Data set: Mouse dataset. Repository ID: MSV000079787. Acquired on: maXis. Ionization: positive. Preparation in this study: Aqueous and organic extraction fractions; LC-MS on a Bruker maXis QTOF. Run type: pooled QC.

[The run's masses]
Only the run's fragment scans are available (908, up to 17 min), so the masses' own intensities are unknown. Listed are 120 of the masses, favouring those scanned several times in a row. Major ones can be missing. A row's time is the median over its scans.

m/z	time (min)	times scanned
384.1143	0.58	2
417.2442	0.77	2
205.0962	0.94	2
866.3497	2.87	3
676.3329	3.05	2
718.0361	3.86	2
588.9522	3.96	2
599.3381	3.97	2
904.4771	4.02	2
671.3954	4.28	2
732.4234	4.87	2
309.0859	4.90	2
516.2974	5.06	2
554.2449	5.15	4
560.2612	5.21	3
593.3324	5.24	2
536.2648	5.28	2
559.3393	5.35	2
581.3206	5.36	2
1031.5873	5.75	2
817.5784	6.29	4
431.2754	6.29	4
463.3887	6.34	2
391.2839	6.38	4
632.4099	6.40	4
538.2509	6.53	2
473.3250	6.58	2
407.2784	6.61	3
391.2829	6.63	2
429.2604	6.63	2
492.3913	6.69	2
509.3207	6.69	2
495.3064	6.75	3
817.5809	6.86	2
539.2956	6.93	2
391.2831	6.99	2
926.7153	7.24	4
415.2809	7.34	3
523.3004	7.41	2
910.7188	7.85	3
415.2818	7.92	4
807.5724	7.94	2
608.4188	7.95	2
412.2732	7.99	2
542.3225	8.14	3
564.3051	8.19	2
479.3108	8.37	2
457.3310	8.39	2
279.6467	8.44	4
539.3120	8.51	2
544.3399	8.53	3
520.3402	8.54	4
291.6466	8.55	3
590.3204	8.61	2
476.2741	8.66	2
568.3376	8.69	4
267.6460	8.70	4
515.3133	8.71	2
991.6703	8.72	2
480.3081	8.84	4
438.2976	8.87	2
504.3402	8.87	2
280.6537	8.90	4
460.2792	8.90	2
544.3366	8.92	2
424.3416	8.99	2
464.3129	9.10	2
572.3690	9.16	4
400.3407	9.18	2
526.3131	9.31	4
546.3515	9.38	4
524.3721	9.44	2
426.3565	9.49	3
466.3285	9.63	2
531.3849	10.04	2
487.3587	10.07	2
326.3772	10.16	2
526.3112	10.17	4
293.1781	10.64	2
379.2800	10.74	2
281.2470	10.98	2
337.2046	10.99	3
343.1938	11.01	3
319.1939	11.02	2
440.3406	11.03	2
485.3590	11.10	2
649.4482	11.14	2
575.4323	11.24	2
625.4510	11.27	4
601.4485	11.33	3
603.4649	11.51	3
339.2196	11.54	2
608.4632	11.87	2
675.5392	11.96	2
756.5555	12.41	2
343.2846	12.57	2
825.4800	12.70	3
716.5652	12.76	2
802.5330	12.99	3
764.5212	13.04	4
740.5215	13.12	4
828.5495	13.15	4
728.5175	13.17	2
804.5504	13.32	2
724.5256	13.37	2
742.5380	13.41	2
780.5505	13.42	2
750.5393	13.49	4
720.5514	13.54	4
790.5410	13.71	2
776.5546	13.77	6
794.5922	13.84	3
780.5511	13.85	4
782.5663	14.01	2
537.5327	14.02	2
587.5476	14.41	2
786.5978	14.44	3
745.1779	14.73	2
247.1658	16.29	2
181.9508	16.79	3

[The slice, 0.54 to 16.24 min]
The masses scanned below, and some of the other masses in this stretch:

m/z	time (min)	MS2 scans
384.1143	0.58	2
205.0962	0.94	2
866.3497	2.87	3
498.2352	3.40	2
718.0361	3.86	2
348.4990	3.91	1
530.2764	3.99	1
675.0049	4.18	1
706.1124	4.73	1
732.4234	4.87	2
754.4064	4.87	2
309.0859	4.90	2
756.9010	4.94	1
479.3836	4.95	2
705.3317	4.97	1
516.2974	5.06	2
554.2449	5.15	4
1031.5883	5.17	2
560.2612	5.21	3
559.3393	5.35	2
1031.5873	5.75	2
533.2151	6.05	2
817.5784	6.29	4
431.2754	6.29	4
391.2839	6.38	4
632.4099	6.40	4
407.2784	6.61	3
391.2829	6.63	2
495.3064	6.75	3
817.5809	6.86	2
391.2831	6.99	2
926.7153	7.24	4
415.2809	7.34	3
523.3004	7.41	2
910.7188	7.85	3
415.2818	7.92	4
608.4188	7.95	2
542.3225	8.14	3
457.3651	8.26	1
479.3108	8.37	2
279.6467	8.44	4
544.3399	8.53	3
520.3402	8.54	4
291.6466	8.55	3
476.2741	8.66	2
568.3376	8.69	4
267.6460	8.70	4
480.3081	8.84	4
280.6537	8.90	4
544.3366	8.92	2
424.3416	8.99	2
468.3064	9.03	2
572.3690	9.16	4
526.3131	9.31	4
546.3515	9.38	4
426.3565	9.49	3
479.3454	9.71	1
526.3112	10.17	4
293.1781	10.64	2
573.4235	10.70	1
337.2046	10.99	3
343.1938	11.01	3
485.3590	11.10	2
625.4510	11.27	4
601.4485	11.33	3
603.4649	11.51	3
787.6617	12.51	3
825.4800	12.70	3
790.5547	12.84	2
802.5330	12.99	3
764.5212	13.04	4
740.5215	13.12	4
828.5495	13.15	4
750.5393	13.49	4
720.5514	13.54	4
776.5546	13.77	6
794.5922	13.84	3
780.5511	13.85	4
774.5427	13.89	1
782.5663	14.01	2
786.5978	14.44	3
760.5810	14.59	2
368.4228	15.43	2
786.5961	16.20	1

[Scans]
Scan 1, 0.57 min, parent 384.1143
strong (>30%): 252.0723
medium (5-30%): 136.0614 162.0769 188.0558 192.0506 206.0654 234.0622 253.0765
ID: C14H17N5O8, [M+H]+: S-N6-succinyladenosine or an isomer (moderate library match). O=C(O)CC(Nc1ncnc2c1ncn2C1OC(CO)C(O)C1O)C(=O)O.
Peak assignments: 136.0614 C5H6N5+; 162.0769 C7H8N5+; 234.0622 C9H8N5O3+; 252.0723 C9H10N5O4+

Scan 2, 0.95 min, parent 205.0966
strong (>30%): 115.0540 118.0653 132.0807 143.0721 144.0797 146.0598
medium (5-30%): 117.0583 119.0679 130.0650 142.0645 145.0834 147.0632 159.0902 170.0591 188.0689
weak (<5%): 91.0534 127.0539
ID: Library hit: Tryptophan; C11H12N2O2; [M+H]+; NC(Cc1c[nH]c2ccccc12)C(=O)O. A positional isomer or stereoisomer could give the same spectrum. Compound class: Organoheterocyclic compounds / Indoles and derivatives.
Peak assignments: 91.0534 C7H7+; 115.0540 C9H7+ loss of C2H6N2O2; 118.0653 C8H8N+ loss of C3H5NO2; 127.0539 C10H7+ loss of CH6N2O2; 130.0650 C9H8N+ indolylmethyl (quinolinium); 132.0807 C9H10N+ loss of C2H3NO2; 142.0645 C10H8N+ loss of CH5NO2; 143.0721 C10H9N+•; 144.0797 C10H10N+ loss of CH3NO2; 146.0598 C9H8NO+ loss of C2H5NO; 159.0902 C10H11N2+ tryptophan immonium; 170.0591 C11H8NO+ loss of H2O + NH3; 188.0689 C11H10NO2+ loss of NH3

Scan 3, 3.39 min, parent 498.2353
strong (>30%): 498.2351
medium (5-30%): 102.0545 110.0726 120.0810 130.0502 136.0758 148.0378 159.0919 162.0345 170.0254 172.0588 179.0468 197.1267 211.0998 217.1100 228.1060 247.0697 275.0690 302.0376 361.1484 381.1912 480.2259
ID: Level 4: C23H28FN9O3 | [M+H]+.
Peak assignments: 102.0545 C4H8NO2+; 130.0502 C5H8NO3+; 162.0345 C9H5FNO+; 172.0588 C5H8N4O3+•; 179.0468 C6H4FN6+; 361.1484 C18H17N8O+; 480.2259 C23H27FN9O2+ loss of H2O; 498.2351 precursor

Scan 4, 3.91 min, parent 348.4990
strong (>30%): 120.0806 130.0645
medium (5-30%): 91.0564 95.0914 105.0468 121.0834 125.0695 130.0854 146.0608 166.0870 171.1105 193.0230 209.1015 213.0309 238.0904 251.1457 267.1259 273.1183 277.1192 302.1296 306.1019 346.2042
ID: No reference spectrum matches. No formula scored well. Small ions: 130.0645 C9H8N+, 120.0806 C8H10N+.

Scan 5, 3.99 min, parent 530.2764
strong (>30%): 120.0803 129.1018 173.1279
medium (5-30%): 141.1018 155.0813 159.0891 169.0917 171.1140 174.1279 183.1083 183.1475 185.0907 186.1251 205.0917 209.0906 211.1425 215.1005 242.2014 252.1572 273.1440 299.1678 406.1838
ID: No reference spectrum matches. No formula scored well. Small ions: 174.1279 C12H16N+, 120.0803 C8H10N+.

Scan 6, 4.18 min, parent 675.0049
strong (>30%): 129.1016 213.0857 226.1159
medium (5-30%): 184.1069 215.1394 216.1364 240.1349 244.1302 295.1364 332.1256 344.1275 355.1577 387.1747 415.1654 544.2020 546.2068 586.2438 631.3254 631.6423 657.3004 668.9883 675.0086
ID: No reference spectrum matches. No formula scored well.

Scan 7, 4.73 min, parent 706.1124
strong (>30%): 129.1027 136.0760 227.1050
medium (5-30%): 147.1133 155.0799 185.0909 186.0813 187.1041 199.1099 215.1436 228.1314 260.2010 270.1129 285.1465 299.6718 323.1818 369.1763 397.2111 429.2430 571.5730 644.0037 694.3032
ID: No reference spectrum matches. No formula scored well. Small ions: 136.0760 C8H10NO+, 129.1027 C6H13N2O+.

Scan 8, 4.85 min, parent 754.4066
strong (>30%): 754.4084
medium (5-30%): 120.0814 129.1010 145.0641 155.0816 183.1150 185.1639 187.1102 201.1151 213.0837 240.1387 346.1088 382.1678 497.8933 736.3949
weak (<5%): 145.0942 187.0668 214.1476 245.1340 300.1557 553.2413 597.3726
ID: Formula C39H53F2N7O6 ([M+H]+), rings plus double bonds: 16. No structure assigned.
Peak assignments: 129.1010 C6H13N2O+; 145.0641 C10H9O+; 185.1639 C10H21N2O+; 213.0837 C10H11F2N2O+; 214.1476 C6H18F2N5O+; 736.3949 C39H52F2N7O5+ loss of H2O; 754.4084 precursor

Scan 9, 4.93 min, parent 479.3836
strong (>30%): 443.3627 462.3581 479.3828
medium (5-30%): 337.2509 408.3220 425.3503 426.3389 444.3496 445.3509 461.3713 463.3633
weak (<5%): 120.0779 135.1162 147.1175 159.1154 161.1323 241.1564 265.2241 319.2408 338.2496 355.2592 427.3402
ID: The ion is C28H51N2O4+. Estimated probability 1.00. Class: Steroids and steroid derivatives.
Peak assignments: 135.1162 C10H15+; 159.1154 C12H15+; 161.1323 C12H17+; 241.1564 C17H21O+; 355.2592 C19H35N2O4+; 425.3503 C28H45N2O+ loss of 3 H2O; 443.3627 C28H47N2O2+ loss of 2 H2O; 461.3713 C28H49N2O3+ loss of H2O; 462.3581 C28H48NO4+ loss of NH3; 479.3828 precursor

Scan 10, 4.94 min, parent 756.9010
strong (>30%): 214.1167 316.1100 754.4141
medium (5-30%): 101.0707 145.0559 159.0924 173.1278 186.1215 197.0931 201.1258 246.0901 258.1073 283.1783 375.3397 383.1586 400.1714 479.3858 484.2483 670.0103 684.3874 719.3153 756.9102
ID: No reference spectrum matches. No formula scored well. Small ions: 101.0707 C4H9N2O+.

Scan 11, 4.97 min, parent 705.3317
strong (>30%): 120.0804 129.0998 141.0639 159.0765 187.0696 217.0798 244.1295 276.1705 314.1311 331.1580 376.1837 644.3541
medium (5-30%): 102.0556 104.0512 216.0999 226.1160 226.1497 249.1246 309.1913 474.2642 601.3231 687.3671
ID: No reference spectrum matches. No formula scored well. Small ions: 120.0804 C8H10N+, 102.0556 C4H8NO2+.

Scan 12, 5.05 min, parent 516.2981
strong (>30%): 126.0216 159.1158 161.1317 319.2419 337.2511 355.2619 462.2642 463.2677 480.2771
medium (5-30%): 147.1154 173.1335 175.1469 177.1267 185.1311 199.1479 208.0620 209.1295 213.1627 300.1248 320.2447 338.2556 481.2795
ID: Likely formula C26H45NO7S ([M+H]+, ion C26H46NO7S+). Estimated probability 0.99. Class: Steroids and steroid derivatives.
Peak assignments: 126.0216 C2H8NO3S+; 147.1154 C11H15+; 159.1158 C12H15+; 161.1317 C12H17+; 175.1469 C13H19+; 177.1267 C12H17O+; 185.1311 C14H17+; 199.1479 C15H19+; 208.0620 C7H14NO4S+; 213.1627 C16H21+; 300.1248 C14H22NO4S+; 319.2419 C24H31+; 337.2511 C24H33O+; 355.2619 C24H35O2+; 462.2642 C26H40NO4S+ loss of 3 H2O; 480.2771 C26H42NO5S+ loss of 2 H2O

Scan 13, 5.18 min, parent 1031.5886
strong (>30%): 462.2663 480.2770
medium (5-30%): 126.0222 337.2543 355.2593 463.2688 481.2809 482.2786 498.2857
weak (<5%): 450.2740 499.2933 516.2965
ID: The ion is C52H91N2O14S2+. Estimated probability 1.00.
Peak assignments: 126.0222 C2H8NO3S+; 337.2543 C21H37OS+; 355.2593 C19H35N2O4+

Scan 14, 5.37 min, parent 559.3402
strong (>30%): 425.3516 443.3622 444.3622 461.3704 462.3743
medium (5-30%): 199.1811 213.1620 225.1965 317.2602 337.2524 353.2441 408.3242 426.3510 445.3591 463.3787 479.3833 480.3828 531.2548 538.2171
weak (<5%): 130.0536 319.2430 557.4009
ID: Likely formula C28H50N2O7S ([M+H]+, ion C28H51N2O7S+). Estimated probability 0.91.
Possible structures for C28H50N2O7S [M+H]+ (probability): 17% CC(CCC(=O)NCCCCN)C1CCC2C3C(O)CC4CC(OS(=O)(=O)O)CCC4(C)C3CC(O)C12C (in silico); 4% CC(CCC(=O)NCCCCN)C1CCC2C3C(O)CC4CC(O)CCC4(C)C3CC(OS(=O)(=O)O)C12C (in silico); 3% CC(CCC(=O)NCCCCN)C1CCC2C3C(OS(=O)(=O)O)CC4CC(O)CCC4(C)C3CC(O)C12C (in silico); 76% none of these
Peak assignments: 199.1811 C11H23N2O+; 213.1620 C16H21+; 225.1965 C13H25N2O+; 317.2602 C17H37N2OS+; 319.2430 C21H35S+; 337.2524 C16H37N2O3S+; 408.3242 C25H44O4+•; 443.3622 C25H51N2O2S+; 461.3704 C28H49N2O3+ loss of H2O4S; 479.3833 C28H51N2O4+ loss of SO3

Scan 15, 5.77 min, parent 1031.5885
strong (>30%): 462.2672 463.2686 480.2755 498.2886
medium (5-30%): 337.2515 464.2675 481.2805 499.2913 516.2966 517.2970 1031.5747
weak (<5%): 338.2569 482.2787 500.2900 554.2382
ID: The ion is C52H91N2O14S2+. Estimated probability 1.00.
Peak assignments: 464.2675 C22H42NO7S+

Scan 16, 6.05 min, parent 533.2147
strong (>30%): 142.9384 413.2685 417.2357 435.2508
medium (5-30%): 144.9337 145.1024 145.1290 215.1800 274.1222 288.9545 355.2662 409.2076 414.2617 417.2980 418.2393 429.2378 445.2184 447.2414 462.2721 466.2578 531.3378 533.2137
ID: Best ion formula, uncertain: C26H42ClO5S2+.

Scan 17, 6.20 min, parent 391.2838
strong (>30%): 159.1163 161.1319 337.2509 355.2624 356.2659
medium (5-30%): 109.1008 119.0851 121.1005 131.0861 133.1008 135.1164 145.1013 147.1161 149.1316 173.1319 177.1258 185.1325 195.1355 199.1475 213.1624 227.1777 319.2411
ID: Likely formula C24H38O4 ([M+H]+, ion C24H39O4+). Estimated probability 0.81. Class: Steroids and steroid derivatives.
Possible structures (probability): 16% CC(CCC(=O)O)C1CCC2C3CC(=O)C4CC(O)CCC4(C)C3CCC12C as [M+H]+; 6% 3beta,7beta-Dihydroxychol-5-en-24-oic Acid, CC(CCC(=O)O)C1CCC2C3C(O)C=C4CC(O)CCC4(C)C3CCC12C as [M+H]+; 4% Muricholic acid, CC(CCC(=O)O)C1CCC2C3C(O)C(O)C4CC(O)CCC4(C)C3CCC12C as [M+H-H2O]+; 4% 12alpha-hydroxy-3-oxo-5beta-cholan-24-oate, CC(CCC(=O)O)C1CCC2C3CCC4CC(=O)CCC4(C)C3CC(O)C12C as [M+H]+; 70% none of these
Peak assignments: 109.1008 C8H13+; 119.0851 C9H11+; 121.1005 C9H13+; 131.0861 C10H11+; 133.1008 C10H13+; 135.1164 C10H15+; 145.1013 C11H13+; 147.1161 C11H15+; 149.1316 C11H17+; 159.1163 C12H15+; 161.1319 C12H17+; 173.1319 C13H17+; 177.1258 C12H17O+; 185.1325 C14H17+; 199.1475 C15H19+; 213.1624 C16H21+; 227.1777 C17H23+; 319.2411 C24H31+; 337.2509 C24H33O+ loss of 3 H2O; 355.2624 C24H35O2+ loss of 2 H2O

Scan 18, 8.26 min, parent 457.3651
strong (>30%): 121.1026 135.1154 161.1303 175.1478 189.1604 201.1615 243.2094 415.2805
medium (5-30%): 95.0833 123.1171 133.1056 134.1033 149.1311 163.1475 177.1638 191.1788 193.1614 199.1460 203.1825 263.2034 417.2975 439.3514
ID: The ion is C30H49O3+. Much of the strong signal is not assigned to this ion.

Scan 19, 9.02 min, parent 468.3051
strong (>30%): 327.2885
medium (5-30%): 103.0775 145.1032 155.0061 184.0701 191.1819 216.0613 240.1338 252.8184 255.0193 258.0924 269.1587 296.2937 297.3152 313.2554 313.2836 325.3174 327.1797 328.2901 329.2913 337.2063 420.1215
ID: Best ion formula, uncertain: C22H47NO7P+. Estimated probability 0.73. Class: Glycerophospholipids.
Peak assignments: 216.0613 C5H15NO6P+; 240.1338 C9H23NO4P+; 296.2937 C19H38NO+; 297.3152 C20H41O+; 327.2885 C20H39O3+

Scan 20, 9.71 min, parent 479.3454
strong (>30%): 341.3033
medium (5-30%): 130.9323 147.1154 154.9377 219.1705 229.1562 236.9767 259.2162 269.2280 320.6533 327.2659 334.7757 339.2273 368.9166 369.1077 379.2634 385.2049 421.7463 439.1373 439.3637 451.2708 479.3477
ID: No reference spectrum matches. Tentative formulas, best first: C27H47N2O5+, score 0.11.

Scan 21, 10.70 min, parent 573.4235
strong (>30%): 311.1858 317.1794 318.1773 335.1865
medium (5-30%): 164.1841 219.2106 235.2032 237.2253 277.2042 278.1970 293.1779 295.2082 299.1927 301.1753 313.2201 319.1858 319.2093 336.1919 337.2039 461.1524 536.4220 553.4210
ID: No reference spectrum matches. No formula scored well.

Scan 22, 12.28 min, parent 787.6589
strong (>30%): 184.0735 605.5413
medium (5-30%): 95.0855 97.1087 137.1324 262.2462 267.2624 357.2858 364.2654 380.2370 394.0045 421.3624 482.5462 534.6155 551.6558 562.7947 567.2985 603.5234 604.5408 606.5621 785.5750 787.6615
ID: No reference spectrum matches. No formula scored well. Small ions: 137.1324 C10H17+, 95.0855 C7H11+.

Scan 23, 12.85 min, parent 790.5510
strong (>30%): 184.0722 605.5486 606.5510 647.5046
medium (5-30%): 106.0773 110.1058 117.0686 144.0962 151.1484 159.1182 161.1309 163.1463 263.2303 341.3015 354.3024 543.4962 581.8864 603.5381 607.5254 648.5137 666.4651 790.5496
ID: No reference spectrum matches. No formula scored well. Small ions: 151.1484 C11H19+.

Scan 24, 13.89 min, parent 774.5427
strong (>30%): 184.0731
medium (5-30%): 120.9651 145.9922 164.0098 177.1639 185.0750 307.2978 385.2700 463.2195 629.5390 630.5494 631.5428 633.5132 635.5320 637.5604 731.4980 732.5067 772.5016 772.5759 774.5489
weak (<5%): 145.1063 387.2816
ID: Best ion formula, uncertain: C45H77NO7P+. Estimated probability 0.79. Class: Glycerophospholipids.
Peak assignments: 164.0098 C4H7NO4P+; 177.1639 C13H21+; 184.0731 C5H15NO4P+; 307.2978 C21H39O+; 631.5428 C44H71O2+; 731.4980 C43H72O7P+ loss of C2H5N; 774.5489 precursor

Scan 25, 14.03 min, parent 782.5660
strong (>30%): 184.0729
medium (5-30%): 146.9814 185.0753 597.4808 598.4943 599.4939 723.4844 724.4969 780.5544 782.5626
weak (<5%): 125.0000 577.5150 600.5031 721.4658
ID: The ion is C42H82NNaO8P+. Estimated probability 0.97. Class: Glycerophospholipids.
Peak assignments: 146.9814 C2H5NaO4P+; 782.5626 precursor

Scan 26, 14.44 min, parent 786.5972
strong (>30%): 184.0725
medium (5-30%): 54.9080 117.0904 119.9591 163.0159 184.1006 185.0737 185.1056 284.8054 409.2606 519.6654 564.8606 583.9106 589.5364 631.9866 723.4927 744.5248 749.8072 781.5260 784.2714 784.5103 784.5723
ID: phosphatidylcholine; PC 36:2; C44H84NO8P; [M+H]+.
Peak assignments: 117.0904 C6H13O2+; 163.0159 C5H8O4P+; 184.0725 C5H15NO4P+; 409.2606 C26H35NO3+•

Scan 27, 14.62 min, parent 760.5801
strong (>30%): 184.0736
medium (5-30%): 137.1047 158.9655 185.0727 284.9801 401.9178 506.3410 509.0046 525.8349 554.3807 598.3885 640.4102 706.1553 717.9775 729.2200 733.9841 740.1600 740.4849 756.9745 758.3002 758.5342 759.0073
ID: phosphatidylcholine; PC 34:1; C42H82NO8P; [M+H]+. Only the total of carbons and double bonds is known.
Peak assignments: 184.0736 C5H15NO4P+; 554.3807 C27H57NO8P+

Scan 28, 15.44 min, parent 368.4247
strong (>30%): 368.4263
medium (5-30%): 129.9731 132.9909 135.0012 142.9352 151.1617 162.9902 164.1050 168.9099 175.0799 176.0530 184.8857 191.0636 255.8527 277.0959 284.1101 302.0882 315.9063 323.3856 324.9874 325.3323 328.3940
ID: Best ion formula, uncertain: C25H54N+.

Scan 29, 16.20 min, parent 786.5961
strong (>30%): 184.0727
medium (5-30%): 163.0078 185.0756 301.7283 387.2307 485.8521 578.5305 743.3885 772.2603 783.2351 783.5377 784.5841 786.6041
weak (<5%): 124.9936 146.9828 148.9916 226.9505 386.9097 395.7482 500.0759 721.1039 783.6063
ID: The ion is C44H85NO8P+. Estimated probability 1.00. Class: Glycerophospholipids.
Peak assignments: 146.9828 C4H4O4P+; 184.0727 C5H15NO4P+; 786.6041 precursor

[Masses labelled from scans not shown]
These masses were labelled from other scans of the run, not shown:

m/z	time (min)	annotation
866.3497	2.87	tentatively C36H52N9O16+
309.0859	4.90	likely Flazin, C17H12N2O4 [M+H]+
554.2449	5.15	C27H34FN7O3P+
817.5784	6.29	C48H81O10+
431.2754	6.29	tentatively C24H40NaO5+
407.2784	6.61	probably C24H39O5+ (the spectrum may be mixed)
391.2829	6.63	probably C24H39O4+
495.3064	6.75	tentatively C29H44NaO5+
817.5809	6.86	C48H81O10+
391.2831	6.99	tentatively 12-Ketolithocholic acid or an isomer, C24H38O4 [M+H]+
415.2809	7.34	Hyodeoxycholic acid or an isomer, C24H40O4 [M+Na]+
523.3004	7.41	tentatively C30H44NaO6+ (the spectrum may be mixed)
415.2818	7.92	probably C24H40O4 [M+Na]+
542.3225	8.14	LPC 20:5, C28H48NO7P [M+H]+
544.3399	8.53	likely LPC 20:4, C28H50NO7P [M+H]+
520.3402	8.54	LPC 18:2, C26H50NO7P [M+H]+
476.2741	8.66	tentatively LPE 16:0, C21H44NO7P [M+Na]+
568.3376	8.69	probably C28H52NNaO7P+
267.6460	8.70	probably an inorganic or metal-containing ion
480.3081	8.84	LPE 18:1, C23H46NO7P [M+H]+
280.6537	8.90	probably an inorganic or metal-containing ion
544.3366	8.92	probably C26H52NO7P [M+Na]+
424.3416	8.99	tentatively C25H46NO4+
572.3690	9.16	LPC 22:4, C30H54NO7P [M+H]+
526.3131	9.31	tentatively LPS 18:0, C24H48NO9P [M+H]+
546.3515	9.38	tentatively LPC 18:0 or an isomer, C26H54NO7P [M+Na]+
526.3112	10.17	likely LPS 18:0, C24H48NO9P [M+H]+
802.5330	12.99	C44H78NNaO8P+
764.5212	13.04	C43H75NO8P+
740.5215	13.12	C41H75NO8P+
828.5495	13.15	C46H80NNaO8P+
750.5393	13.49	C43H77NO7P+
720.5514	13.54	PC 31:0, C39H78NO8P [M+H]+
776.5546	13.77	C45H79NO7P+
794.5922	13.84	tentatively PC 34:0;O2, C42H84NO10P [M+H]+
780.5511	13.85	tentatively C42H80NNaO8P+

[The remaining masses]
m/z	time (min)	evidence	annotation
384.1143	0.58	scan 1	tentatively S-N6-succinyladenosine or an isomer, C14H17N5O8 [M+H]+
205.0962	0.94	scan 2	putatively Tryptophan, C11H12N2O2 [M+H]+
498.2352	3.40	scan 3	probably C23H28FN9O3 [M+H]+
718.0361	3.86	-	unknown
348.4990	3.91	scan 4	unknown
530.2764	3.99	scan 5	unknown
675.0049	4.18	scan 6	unknown
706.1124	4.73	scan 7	unknown
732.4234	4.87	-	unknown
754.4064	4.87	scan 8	probably C39H53F2N7O6 [M+H]+
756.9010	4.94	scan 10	unknown
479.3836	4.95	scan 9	C28H51N2O4+
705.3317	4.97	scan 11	unknown
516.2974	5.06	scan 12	probably C26H45NO7S [M+H]+
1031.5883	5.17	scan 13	C52H91N2O14S2+
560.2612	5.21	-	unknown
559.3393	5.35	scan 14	probably C28H50N2O7S [M+H]+
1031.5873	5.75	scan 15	C52H91N2O14S2+
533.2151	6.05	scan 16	tentatively C26H42ClO5S2+
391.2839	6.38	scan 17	probably C24H38O4 [M+H]+
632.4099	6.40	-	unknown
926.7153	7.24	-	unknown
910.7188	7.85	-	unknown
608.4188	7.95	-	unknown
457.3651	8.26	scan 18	probably C30H49O3+ (the spectrum may be mixed)
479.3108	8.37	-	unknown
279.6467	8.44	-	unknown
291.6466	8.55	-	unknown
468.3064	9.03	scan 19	tentatively C22H47NO7P+
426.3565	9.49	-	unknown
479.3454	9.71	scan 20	unknown
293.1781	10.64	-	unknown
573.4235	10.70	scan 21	unknown
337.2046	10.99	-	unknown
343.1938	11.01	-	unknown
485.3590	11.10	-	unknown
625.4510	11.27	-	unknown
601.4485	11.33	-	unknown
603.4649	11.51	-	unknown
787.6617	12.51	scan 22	unknown
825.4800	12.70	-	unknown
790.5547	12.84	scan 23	unknown
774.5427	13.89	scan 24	tentatively C45H77NO7P+
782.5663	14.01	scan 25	C42H82NNaO8P+
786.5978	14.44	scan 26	PC 36:2, C44H84NO8P [M+H]+
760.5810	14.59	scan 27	PC 34:1, C42H82NO8P [M+H]+
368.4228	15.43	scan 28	tentatively C25H54N+
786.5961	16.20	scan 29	C44H85NO8P+